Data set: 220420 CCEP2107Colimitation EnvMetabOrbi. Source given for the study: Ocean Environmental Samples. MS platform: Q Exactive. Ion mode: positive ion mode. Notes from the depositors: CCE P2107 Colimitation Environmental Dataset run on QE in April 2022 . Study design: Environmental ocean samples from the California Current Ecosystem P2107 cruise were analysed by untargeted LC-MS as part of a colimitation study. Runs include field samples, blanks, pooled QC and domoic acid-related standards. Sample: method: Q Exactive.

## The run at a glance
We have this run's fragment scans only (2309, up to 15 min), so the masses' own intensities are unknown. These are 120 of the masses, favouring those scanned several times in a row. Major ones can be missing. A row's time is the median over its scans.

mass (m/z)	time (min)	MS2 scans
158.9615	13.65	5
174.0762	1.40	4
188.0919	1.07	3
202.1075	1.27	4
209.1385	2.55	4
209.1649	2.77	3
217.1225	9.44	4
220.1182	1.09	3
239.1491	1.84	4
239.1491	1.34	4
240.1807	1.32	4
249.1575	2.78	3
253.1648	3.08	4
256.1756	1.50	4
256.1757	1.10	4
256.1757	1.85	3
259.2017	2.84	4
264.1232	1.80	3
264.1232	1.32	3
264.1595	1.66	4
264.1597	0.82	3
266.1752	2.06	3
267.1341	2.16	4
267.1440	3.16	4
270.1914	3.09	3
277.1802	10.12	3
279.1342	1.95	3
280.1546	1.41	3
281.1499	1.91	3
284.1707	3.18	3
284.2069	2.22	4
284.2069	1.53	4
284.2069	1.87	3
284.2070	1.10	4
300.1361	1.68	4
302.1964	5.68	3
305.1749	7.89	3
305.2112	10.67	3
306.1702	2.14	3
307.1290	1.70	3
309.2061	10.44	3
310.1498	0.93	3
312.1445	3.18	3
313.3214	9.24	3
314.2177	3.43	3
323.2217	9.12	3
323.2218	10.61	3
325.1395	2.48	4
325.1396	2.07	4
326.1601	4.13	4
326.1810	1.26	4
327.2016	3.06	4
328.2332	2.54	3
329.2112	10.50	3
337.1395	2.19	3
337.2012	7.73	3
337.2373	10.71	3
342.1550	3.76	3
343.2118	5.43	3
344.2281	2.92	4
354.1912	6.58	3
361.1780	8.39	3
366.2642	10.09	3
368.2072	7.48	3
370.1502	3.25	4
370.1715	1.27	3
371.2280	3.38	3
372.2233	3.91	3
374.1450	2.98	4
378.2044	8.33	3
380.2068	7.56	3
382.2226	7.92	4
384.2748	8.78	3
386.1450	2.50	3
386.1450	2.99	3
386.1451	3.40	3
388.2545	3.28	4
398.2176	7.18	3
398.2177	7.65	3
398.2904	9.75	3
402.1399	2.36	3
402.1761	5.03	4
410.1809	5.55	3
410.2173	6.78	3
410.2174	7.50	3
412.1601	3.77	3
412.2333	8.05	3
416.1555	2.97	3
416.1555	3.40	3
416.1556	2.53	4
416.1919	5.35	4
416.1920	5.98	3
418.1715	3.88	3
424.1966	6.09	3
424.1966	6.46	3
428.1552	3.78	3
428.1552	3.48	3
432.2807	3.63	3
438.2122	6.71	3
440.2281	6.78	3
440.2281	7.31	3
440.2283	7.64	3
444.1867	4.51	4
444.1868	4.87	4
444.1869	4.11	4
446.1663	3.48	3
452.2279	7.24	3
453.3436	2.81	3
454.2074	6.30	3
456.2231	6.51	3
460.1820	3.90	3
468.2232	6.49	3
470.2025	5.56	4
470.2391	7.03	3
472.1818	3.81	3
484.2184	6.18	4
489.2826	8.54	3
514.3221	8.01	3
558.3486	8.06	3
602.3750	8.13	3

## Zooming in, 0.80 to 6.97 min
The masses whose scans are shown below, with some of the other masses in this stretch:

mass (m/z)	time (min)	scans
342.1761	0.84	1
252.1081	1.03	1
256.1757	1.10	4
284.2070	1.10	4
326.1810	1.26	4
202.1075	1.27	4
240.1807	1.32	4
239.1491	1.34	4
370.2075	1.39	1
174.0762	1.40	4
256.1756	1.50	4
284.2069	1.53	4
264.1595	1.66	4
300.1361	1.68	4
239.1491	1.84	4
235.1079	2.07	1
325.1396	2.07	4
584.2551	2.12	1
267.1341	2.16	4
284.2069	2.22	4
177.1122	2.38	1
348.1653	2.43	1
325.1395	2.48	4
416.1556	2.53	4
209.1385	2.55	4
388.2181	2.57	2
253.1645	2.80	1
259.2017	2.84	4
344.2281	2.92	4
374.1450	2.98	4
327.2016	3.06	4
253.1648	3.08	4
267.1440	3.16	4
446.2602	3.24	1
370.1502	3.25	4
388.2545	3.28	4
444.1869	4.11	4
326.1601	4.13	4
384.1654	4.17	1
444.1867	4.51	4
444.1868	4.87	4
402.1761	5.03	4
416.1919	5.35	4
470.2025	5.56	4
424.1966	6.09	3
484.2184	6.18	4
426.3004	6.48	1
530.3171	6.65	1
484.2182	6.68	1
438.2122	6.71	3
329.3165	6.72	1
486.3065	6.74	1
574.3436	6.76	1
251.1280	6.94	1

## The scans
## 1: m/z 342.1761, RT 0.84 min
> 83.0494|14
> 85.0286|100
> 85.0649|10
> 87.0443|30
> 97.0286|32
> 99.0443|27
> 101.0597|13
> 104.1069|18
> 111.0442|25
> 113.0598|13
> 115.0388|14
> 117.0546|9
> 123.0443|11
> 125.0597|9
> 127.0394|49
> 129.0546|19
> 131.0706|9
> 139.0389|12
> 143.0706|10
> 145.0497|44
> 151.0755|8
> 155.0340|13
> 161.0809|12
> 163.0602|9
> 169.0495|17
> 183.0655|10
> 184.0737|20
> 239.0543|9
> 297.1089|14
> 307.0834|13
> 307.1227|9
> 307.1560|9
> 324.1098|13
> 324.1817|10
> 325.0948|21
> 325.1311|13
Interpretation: Likely formula C13H24O9 ([M+NH4]+, ion C13H28NO9+).
Fragment ions: 83.0494 = C5H7O+ | 85.0286 = C4H5O2+ | 85.0649 = C5H9O+ | 87.0443 = C4H7O2+ | 97.0286 = C5H5O2+ | 99.0443 = C5H7O2+ | 101.0597 = C5H9O2+ | 111.0442 = C6H7O2+ | 113.0598 = C6H9O2+ | 115.0388 = C5H7O3+ | 117.0546 = C5H9O3+ | 123.0443 = C7H7O2+ | 125.0597 = C7H9O2+ | 127.0394 = C6H7O3+ | 129.0546 = C6H9O3+ | 131.0706 = C6H11O3+ | 139.0389 = C7H7O3+ | 143.0706 = C7H11O3+ | 145.0497 = C6H9O4+ | 151.0755 = C9H11O2+ | 155.0340 = C7H7O4+ | 161.0809 = C7H13O4+ loss of C6H15NO5 | 163.0602 = C6H11O5+ loss of C7H17NO4 | 169.0495 = C8H9O4+ | 183.0655 = C9H11O4+

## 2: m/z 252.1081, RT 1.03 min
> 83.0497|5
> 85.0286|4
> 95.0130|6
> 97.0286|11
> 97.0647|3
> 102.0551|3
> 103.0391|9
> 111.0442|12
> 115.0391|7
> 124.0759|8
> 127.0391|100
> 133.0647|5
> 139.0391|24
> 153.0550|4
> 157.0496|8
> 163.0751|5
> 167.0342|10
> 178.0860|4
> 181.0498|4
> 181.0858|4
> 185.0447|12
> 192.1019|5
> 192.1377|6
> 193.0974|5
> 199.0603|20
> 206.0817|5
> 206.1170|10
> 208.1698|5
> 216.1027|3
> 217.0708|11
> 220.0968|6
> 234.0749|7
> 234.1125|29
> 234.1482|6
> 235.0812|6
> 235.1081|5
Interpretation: Likely formula C9H14O7 ([M+NH4]+, ion C9H18NO7+).
Fragment ions: 83.0497 = C5H7O+ loss of C4H11NO6 | 95.0130 = C5H3O2+ | 97.0286 = C5H5O2+ | 103.0391 = C4H7O3+ loss of C5H11NO4 | 111.0442 = C6H7O2+ | 115.0391 = C5H7O3+ loss of C4H11NO4 | 127.0391 = C6H7O3+ | 139.0391 = C7H7O3+ | 157.0496 = C7H9O4+ | 167.0342 = C8H7O4+ | 185.0447 = C8H9O5+ | 199.0603 = C9H11O5+ loss of 2 H2O + NH3 | 217.0708 = C9H13O6+ loss of H2O + NH3 | 235.0812 = C9H15O7+ loss of NH3

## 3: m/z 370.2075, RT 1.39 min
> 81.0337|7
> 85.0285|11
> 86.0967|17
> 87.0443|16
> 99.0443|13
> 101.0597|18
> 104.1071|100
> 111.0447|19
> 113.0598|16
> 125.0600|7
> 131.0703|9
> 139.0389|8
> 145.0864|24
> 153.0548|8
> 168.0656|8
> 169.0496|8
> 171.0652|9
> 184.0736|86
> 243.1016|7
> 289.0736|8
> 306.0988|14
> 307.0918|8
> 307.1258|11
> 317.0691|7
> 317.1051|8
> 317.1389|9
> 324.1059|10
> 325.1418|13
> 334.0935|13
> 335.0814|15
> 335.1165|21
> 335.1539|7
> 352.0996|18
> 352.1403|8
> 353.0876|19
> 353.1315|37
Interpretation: By mass alone: 169.0496 C8H9O4+, 168.0656 C8H10NO3+, 153.0548 C8H9O3+, 145.0864 C7H13O3+, 139.0389 C7H7O3+, 131.0703 C6H11O3+, 125.0600 C7H9O2+, 113.0598 C6H9O2+, 104.1071 C5H14NO+, 101.0597 C5H9O2+, 99.0443 C5H7O2+, 87.0443 C4H7O2+, 86.0967 C5H12N+, 85.0285 C4H5O2+, 81.0337 C5H5O+. Possible markers: 104.1071 (choline).

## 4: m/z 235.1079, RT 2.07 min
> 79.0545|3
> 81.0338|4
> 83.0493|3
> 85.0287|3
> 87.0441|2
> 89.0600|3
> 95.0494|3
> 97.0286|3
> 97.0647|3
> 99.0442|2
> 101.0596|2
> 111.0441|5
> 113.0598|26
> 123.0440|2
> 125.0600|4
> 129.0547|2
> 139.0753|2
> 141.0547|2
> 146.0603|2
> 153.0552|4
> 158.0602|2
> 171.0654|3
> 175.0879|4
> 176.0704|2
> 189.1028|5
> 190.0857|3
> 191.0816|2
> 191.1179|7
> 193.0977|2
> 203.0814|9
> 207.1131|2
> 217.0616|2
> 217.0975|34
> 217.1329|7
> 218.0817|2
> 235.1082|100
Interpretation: Ion formula C12H15N2O3+; adduct and structure open.
Fragment ions: 79.0545 = C6H7+ loss of C6H8N2O3 | 81.0338 = C5H5O+ loss of C7H10N2O2 | 83.0493 = C5H7O+ loss of C7H8N2O2 | 85.0287 = C4H5O2+ loss of C8H10N2O | 87.0441 = C4H7O2+ loss of C8H8N2O | 95.0494 = C6H7O+ loss of C6H8N2O2 | 97.0286 = C5H5O2+ loss of C7H10N2O | 97.0647 = C6H9O+ loss of C6H6N2O2 | 99.0442 = C5H7O2+ loss of C7H8N2O | 101.0596 = C5H9O2+ loss of C7H6N2O | 111.0441 = C6H7O2+ loss of C6H8N2O | 113.0598 = C6H9O2+ loss of C6H6N2O | 123.0440 = C7H7O2+ loss of C5H8N2O | 125.0600 = C7H9O2+ loss of C5H6N2O | 129.0547 = C6H9O3+ loss of C6H6N2 | 139.0753 = C8H11O2+ loss of C4H4N2O | 141.0547 = C7H9O3+ loss of C5H6N2 | 146.0603 = C9H8NO+ loss of C3H7NO2 | 153.0552 = C8H9O3+ loss of C4H6N2 | 158.0602 = C10H8NO+ loss of C2H7NO2 | 176.0704 = C10H10NO2+ loss of C2H5NO | 189.1028 = C11H13N2O+ loss of CH2O2 | 190.0857 = C11H12NO2+ loss of CH3NO | 191.0816 = C10H11N2O2+ loss of C2H4O | 191.1179 = C11H15N2O+ loss of CO2 | 193.0977 = C10H13N2O2+ loss of C2H2O | 203.0814 = C11H11N2O2+ loss of CH4O | 207.1131 = C11H15N2O2+ loss of CO | 217.0975 = C12H13N2O2+ loss of H2O | 218.0817 = C12H12NO3+ loss of NH3 | 235.1082 = C12H15N2O3+ (precursor)

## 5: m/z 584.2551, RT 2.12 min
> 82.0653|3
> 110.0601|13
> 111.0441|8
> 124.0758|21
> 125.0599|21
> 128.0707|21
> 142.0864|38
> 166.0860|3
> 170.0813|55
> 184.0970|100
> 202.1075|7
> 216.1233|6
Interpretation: Ion formula C24H42NO15+; adduct and structure open. Class: Organooxygen compounds.
Fragment ions: 110.0601 = C6H8NO+ | 111.0441 = C6H7O2+ | 124.0758 = C7H10NO+ | 125.0599 = C7H9O2+ | 128.0707 = C6H10NO2+ | 142.0864 = C7H12NO2+ | 170.0813 = C8H12NO3+ | 184.0970 = C9H14NO3+ | 202.1075 = C9H16NO4+ | 216.1233 = C10H18NO4+

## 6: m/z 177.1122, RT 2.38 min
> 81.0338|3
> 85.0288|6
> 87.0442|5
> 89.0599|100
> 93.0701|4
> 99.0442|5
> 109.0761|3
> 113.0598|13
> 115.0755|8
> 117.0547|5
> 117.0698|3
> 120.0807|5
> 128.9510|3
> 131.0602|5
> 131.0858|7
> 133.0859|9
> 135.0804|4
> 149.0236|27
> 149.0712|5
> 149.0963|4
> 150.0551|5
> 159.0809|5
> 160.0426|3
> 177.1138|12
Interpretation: Ion formula C8H17O4+; adduct and structure open.
Fragment ions: 85.0288 = C4H5O2+ | 87.0442 = C4H7O2+ loss of C4H10O2 | 89.0599 = C4H9O2+ loss of C4H8O2 | 93.0701 = C7H9+ | 99.0442 = C5H7O2+ | 113.0598 = C6H9O2+ | 115.0755 = C6H11O2+ loss of C2H6O2 | 117.0547 = C5H9O3+ loss of C3H8O | 133.0859 = C6H13O3+ loss of C2H4O | 177.1138 = C8H17O4+ (precursor)

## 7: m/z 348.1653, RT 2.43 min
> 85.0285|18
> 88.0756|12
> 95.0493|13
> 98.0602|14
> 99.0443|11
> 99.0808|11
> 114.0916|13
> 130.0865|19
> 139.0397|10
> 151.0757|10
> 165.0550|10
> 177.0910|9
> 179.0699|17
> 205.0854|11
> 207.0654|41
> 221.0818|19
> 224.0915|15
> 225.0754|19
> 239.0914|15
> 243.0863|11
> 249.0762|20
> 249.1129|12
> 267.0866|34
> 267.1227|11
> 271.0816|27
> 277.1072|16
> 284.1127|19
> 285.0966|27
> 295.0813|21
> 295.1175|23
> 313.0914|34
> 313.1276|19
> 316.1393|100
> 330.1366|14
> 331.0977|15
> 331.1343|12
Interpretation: Ion formula C15H26NO8+; adduct and structure open.
Fragment ions: 85.0285 = C4H5O2+ | 95.0493 = C6H7O+ | 99.0443 = C5H7O2+ | 99.0808 = C6H11O+ | 139.0397 = C7H7O3+ | 151.0757 = C9H11O2+ loss of C6H15NO6 | 165.0550 = C9H9O3+ | 177.0910 = C11H13O2+ | 179.0699 = C10H11O3+ | 205.0854 = C12H13O3+ | 221.0818 = C12H13O4+ | 239.0914 = C12H15O5+ | 243.0863 = C11H15O6+ loss of C4H11NO2 | 249.0762 = C13H13O5+ | 249.1129 = C14H17O4+ | 267.0866 = C13H15O6+ | 267.1227 = C14H19O5+ | 271.0816 = C12H15O7+ | 277.1072 = C15H17O5+ | 284.1127 = C13H18NO6+ | 285.0966 = C13H17O7+ | 295.1175 = C15H19O6+ loss of 2 H2O + NH3 | 313.1276 = C15H21O7+ loss of H2O + NH3 | 316.1393 = C14H22NO7+ loss of CH4O

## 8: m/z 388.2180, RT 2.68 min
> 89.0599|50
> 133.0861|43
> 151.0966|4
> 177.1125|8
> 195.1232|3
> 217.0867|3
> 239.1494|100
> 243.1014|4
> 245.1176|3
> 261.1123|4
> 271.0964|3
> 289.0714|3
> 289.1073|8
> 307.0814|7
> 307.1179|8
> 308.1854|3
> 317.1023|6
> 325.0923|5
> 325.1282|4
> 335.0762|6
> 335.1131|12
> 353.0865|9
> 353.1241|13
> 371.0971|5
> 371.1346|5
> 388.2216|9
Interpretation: Likely formula C15H30O10 ([M+NH4]+, ion C15H34NO10+).
Fragment ions: 89.0599 = C4H9O2+ | 133.0861 = C6H13O3+ | 151.0966 = C6H15O4+ | 177.1125 = C8H17O4+ | 239.1494 = C10H23O6+ loss of C5H11NO4 | 388.2216 = C15H34NO10+ (precursor)

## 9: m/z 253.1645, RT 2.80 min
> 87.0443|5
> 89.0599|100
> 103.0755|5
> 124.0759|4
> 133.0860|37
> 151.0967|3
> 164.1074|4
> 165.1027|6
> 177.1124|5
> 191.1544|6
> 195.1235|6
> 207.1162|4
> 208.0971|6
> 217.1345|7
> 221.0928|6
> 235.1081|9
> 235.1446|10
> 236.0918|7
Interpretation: Likely formula C11H24O6 ([M+H]+, ion C11H25O6+). Class: Organooxygen compounds.
Fragment ions: 87.0443 = C4H7O2+ | 89.0599 = C4H9O2+ loss of C7H16O4 | 103.0755 = C5H11O2+ loss of C6H14O4 | 133.0860 = C6H13O3+ loss of C5H12O3 | 177.1124 = C8H17O4+ loss of C3H8O2 | 195.1235 = C8H19O5+ loss of C3H6O

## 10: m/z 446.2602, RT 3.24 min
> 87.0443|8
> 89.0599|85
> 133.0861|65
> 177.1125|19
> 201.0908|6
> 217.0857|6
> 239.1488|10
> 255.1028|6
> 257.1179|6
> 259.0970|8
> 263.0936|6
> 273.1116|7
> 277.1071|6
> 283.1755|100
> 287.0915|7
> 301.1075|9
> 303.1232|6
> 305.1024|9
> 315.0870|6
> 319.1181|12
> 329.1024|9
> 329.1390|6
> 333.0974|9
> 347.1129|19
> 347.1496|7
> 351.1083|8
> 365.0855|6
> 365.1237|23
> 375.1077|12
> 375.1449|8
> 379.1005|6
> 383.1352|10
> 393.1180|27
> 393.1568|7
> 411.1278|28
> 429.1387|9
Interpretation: By mass alone: 133.0861 C6H13O3+, 89.0599 C4H9O2+, 87.0443 C4H7O2+. Possible markers: 133.0861 (polyethylene glycol unit), 89.0599 (polyethylene glycol unit). Tentative formulas, best first: C18H40NO11+ 0.22.

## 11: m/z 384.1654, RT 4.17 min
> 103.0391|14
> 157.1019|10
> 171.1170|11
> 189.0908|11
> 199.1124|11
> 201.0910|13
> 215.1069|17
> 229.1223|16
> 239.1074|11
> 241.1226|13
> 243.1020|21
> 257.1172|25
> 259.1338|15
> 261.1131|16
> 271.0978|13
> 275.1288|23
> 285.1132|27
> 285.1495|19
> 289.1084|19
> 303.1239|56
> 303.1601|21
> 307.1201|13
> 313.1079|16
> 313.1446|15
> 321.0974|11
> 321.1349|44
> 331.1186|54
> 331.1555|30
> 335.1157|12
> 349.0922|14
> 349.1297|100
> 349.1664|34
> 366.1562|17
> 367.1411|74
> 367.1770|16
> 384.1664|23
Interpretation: Likely formula C18H22O8 ([M+NH4]+, ion C18H26NO8+).
Fragment ions: 103.0391 = C4H7O3+ | 157.1019 = C12H13+ | 171.1170 = C13H15+ | 189.0908 = C12H13O2+ loss of C6H13NO6 | 199.1124 = C14H15O+ loss of C4H11NO7 | 201.0910 = C13H13O2+ loss of C5H13NO6 | 215.1069 = C14H15O2+ loss of C4H11NO6 | 229.1223 = C15H17O2+ loss of C3H9NO6 | 239.1074 = C16H15O2+ | 241.1226 = C16H17O2+ | 243.1020 = C15H15O3+ | 257.1172 = C16H17O3+ | 259.1338 = C16H19O3+ loss of C2H7NO5 | 261.1131 = C15H17O4+ loss of C3H9NO4 | 275.1288 = C16H19O4+ loss of C2H7NO4 | 285.1132 = C17H17O4+ | 303.1239 = C17H19O5+ | 313.1079 = C18H17O5+ | 321.0974 = C16H17O7+ | 331.1186 = C18H19O6+ loss of 2 H2O + NH3 | 366.1562 = C18H24NO7+ loss of H2O | 384.1664 = C18H26NO8+ (precursor)

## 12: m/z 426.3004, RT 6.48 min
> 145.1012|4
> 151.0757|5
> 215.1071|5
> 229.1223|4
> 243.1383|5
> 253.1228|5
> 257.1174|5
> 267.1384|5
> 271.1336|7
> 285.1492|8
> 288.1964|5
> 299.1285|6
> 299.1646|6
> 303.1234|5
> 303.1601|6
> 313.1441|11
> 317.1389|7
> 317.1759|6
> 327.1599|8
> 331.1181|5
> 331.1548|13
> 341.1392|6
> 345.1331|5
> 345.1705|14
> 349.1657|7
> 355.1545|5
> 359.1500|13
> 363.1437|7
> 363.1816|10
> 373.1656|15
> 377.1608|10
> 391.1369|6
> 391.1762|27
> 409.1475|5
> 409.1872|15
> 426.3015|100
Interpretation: By mass alone: 151.0757 C9H11O2+, 145.1012 C11H13+.

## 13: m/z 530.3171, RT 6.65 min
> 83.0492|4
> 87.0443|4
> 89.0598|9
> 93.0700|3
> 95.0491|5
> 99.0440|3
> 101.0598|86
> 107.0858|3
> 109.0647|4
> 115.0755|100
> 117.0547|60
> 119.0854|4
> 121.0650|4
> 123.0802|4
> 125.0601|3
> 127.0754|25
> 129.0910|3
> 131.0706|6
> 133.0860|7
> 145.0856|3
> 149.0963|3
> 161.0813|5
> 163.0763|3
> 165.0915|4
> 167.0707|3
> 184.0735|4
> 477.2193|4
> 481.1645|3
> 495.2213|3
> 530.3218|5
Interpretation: Likely formula C23H44O12 ([M+NH4]+, ion C23H48NO12+). This scan alone may not settle the call.
Possible structures for C23H44O12 [M+NH4]+ (probability): 16% C=COCCOCCOCCOCCOCCOCCOCCOCCOCCOCC(=O)OC | 84% none of these
Fragment ions: 87.0443 = C4H7O2+ | 89.0598 = C4H9O2+ | 95.0491 = C6H7O+ | 101.0598 = C5H9O2+ | 109.0647 = C7H9O+ | 115.0755 = C6H11O2+ | 117.0547 = C5H9O3+ | 127.0754 = C7H11O2+ | 131.0706 = C6H11O3+ | 133.0860 = C6H13O3+ | 161.0813 = C7H13O4+ | 530.3218 = C23H48NO12+ (precursor)

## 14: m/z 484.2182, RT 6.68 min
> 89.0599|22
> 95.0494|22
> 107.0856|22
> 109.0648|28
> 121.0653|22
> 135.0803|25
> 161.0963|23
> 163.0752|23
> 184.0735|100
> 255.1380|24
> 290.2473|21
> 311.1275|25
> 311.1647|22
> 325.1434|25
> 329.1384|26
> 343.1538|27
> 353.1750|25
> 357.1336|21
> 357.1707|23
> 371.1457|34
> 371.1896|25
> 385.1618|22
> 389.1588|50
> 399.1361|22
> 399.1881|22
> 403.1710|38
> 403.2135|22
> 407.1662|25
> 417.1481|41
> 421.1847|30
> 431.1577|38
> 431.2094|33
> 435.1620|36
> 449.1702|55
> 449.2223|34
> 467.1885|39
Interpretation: By mass alone: 135.0803 C9H11O+, 121.0653 C8H9O+, 109.0648 C7H9O+, 107.0856 C8H11+, 95.0494 C6H7O+, 89.0599 C4H9O2+. Possible markers: 89.0599 (polyethylene glycol unit).

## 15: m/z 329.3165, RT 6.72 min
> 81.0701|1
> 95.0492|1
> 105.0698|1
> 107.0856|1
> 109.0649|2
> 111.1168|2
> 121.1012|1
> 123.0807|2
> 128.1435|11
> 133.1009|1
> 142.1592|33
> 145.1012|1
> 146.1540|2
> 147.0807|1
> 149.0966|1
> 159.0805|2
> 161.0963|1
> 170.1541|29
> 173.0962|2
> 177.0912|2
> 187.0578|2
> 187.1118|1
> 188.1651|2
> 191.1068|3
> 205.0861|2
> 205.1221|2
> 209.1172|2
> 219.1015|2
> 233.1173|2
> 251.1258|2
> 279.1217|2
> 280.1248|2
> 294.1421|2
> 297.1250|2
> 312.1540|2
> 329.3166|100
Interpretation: Likely formula C19H40N2O2 ([M+H]+, ion C19H41N2O2+). This scan alone may not settle the call.
Fragment ions: 81.0701 = C6H9+ | 95.0492 = C6H7O+ | 109.0649 = C7H9O+ | 111.1168 = C8H15+ | 121.1012 = C9H13+ | 123.0807 = C8H11O+ | 128.1435 = C8H18N+ | 142.1592 = C9H20N+ loss of C10H21NO2 | 145.1012 = C11H13+ | 146.1540 = C8H20NO+ loss of C11H21NO | 149.0966 = C10H13O+ | 170.1541 = C10H20NO+ loss of C9H21NO | 188.1651 = C10H22NO2+ loss of C9H19N | 329.3166 = C19H41N2O2+ (precursor)

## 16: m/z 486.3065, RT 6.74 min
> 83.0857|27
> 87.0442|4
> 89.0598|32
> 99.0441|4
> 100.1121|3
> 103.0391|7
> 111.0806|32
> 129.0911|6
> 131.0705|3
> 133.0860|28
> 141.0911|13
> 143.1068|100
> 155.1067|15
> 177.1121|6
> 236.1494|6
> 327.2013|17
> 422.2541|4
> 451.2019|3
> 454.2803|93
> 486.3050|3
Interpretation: Likely formula C25H43NO8 ([M+H]+, ion C25H44NO8+).
Fragment ions: 83.0857 = C6H11+ | 87.0442 = C4H7O2+ | 89.0598 = C4H9O2+ | 103.0391 = C4H7O3+ | 111.0806 = C7H11O+ | 129.0911 = C7H13O2+ | 133.0860 = C6H13O3+ | 141.0911 = C8H13O2+ | 143.1068 = C8H15O2+ | 155.1067 = C9H15O2+ | 177.1121 = C8H17O4+ | 236.1494 = C10H22NO5+ | 327.2013 = C14H31O8+ loss of C11H13N | 454.2803 = C24H40NO7+ loss of CH4O | 486.3050 = C25H44NO8+ (precursor)

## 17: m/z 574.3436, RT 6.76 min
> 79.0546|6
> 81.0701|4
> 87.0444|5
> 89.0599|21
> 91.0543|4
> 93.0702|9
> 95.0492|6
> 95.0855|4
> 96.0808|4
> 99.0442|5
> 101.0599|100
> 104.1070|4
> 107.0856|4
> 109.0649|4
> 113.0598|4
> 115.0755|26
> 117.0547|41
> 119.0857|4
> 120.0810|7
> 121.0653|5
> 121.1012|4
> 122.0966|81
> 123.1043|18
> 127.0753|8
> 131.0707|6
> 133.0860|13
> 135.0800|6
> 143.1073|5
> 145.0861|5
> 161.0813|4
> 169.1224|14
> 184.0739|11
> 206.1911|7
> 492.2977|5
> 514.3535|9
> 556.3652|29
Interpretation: Tentative composition C25H52NO13+.
Possible structures for C25H51NO13 [M+H]+ (probability): 13% NCCOCCOCCOCCOCCOCCOCCOCCOCCOCCOCCOCCC(=O)O | 87% none of these
Fragment ions: 79.0546 = C6H7+ | 81.0701 = C6H9+ | 87.0444 = C4H7O2+ | 89.0599 = C4H9O2+ | 91.0543 = C7H7+ | 93.0702 = C7H9+ | 95.0492 = C6H7O+ | 95.0855 = C7H11+ | 96.0808 = C6H10N+ | 99.0442 = C5H7O2+ | 101.0599 = C5H9O2+ | 107.0856 = C8H11+ | 113.0598 = C6H9O2+ | 115.0755 = C6H11O2+ | 117.0547 = C5H9O3+ | 119.0857 = C9H11+ | 120.0810 = C8H10N+ | 121.0653 = C8H9O+ | 121.1012 = C9H13+ | 122.0966 = C8H12N+ | 127.0753 = C7H11O2+ | 131.0707 = C6H11O3+ | 133.0860 = C6H13O3+ | 135.0800 = C9H11O+ | 143.1073 = C8H15O2+ | 145.0861 = C7H13O3+ | 161.0813 = C7H13O4+ | 169.1224 = C10H17O2+ | 206.1911 = C14H24N+

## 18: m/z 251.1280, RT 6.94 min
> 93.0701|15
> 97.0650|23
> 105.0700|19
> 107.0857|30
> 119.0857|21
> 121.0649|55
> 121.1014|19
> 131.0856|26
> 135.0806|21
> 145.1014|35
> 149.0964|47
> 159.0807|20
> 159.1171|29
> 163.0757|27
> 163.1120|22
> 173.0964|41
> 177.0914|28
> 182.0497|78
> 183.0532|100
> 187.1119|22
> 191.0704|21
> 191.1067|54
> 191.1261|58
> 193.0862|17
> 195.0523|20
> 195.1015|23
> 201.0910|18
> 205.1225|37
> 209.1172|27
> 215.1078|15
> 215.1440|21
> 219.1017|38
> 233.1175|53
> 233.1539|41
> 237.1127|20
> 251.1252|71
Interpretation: Precursor loses H2O to 233.1175, CH4O to 219.1017, CH2O2 to 205.1225, C2H4O2 to 191.1067. By mass alone: 163.1120 C11H15O+, 159.1171 C12H15+, 149.0964 C10H13O+, 145.1014 C11H13+, 135.0806 C9H11O+, 131.0856 C10H11+, 121.1014 C9H13+, 121.0649 C8H9O+, 119.0857 C9H11+, 107.0857 C8H11+, 105.0700 C8H9+, 97.0650 C6H9O+, 93.0701 C7H9+.

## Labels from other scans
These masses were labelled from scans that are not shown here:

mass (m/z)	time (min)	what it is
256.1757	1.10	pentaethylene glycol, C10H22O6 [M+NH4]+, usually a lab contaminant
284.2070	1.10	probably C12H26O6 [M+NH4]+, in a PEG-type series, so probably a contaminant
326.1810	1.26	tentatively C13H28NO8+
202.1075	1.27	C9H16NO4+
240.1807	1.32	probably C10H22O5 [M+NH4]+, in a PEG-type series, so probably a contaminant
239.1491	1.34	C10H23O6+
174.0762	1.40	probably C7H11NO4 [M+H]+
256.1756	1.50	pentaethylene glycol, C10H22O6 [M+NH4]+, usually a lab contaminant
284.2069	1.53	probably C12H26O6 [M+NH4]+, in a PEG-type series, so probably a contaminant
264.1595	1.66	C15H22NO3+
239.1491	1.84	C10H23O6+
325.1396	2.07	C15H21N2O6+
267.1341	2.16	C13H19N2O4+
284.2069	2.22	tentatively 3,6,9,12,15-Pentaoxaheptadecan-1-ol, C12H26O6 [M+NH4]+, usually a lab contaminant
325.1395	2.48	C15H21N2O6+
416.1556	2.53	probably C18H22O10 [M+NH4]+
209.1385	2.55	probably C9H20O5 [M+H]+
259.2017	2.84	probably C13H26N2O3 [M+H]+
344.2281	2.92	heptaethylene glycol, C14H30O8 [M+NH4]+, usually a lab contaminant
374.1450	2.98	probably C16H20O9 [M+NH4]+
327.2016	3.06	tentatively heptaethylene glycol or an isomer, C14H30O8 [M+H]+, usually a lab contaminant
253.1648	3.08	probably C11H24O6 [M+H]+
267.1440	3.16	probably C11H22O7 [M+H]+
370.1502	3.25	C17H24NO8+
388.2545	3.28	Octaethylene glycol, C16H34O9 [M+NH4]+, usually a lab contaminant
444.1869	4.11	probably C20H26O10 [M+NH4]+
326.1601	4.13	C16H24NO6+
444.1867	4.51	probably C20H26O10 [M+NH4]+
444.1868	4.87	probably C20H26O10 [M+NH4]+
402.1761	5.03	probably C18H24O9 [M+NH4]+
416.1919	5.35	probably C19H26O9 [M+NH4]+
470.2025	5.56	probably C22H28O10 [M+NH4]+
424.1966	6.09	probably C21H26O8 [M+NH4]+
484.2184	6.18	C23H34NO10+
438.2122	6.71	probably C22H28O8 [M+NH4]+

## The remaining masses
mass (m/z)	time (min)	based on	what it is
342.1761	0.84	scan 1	probably C13H24O9 [M+NH4]+
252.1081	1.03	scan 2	probably C9H14O7 [M+NH4]+
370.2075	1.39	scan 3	unassigned
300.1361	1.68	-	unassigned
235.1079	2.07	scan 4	C12H15N2O3+
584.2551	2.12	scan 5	C24H42NO15+
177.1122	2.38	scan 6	C8H17O4+
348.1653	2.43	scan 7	C15H26NO8+
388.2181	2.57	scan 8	probably C15H30O10 [M+NH4]+
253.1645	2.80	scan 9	probably C11H24O6 [M+H]+
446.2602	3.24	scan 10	unassigned
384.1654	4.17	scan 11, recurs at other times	probably C18H22O8 [M+NH4]+ (perhaps background, or a peak's tail)
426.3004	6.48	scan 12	unassigned
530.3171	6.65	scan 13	probably C23H44O12 [M+NH4]+, in a PEG-type series, so probably a contaminant
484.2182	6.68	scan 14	unassigned
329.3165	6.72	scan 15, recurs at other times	probably C19H40N2O2 [M+H]+ (perhaps background, or a peak's tail)
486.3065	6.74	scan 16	probably C25H43NO8 [M+H]+
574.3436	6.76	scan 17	tentatively C25H52NO13+, in a PEG-type series, so probably a contaminant
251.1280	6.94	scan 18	unassigned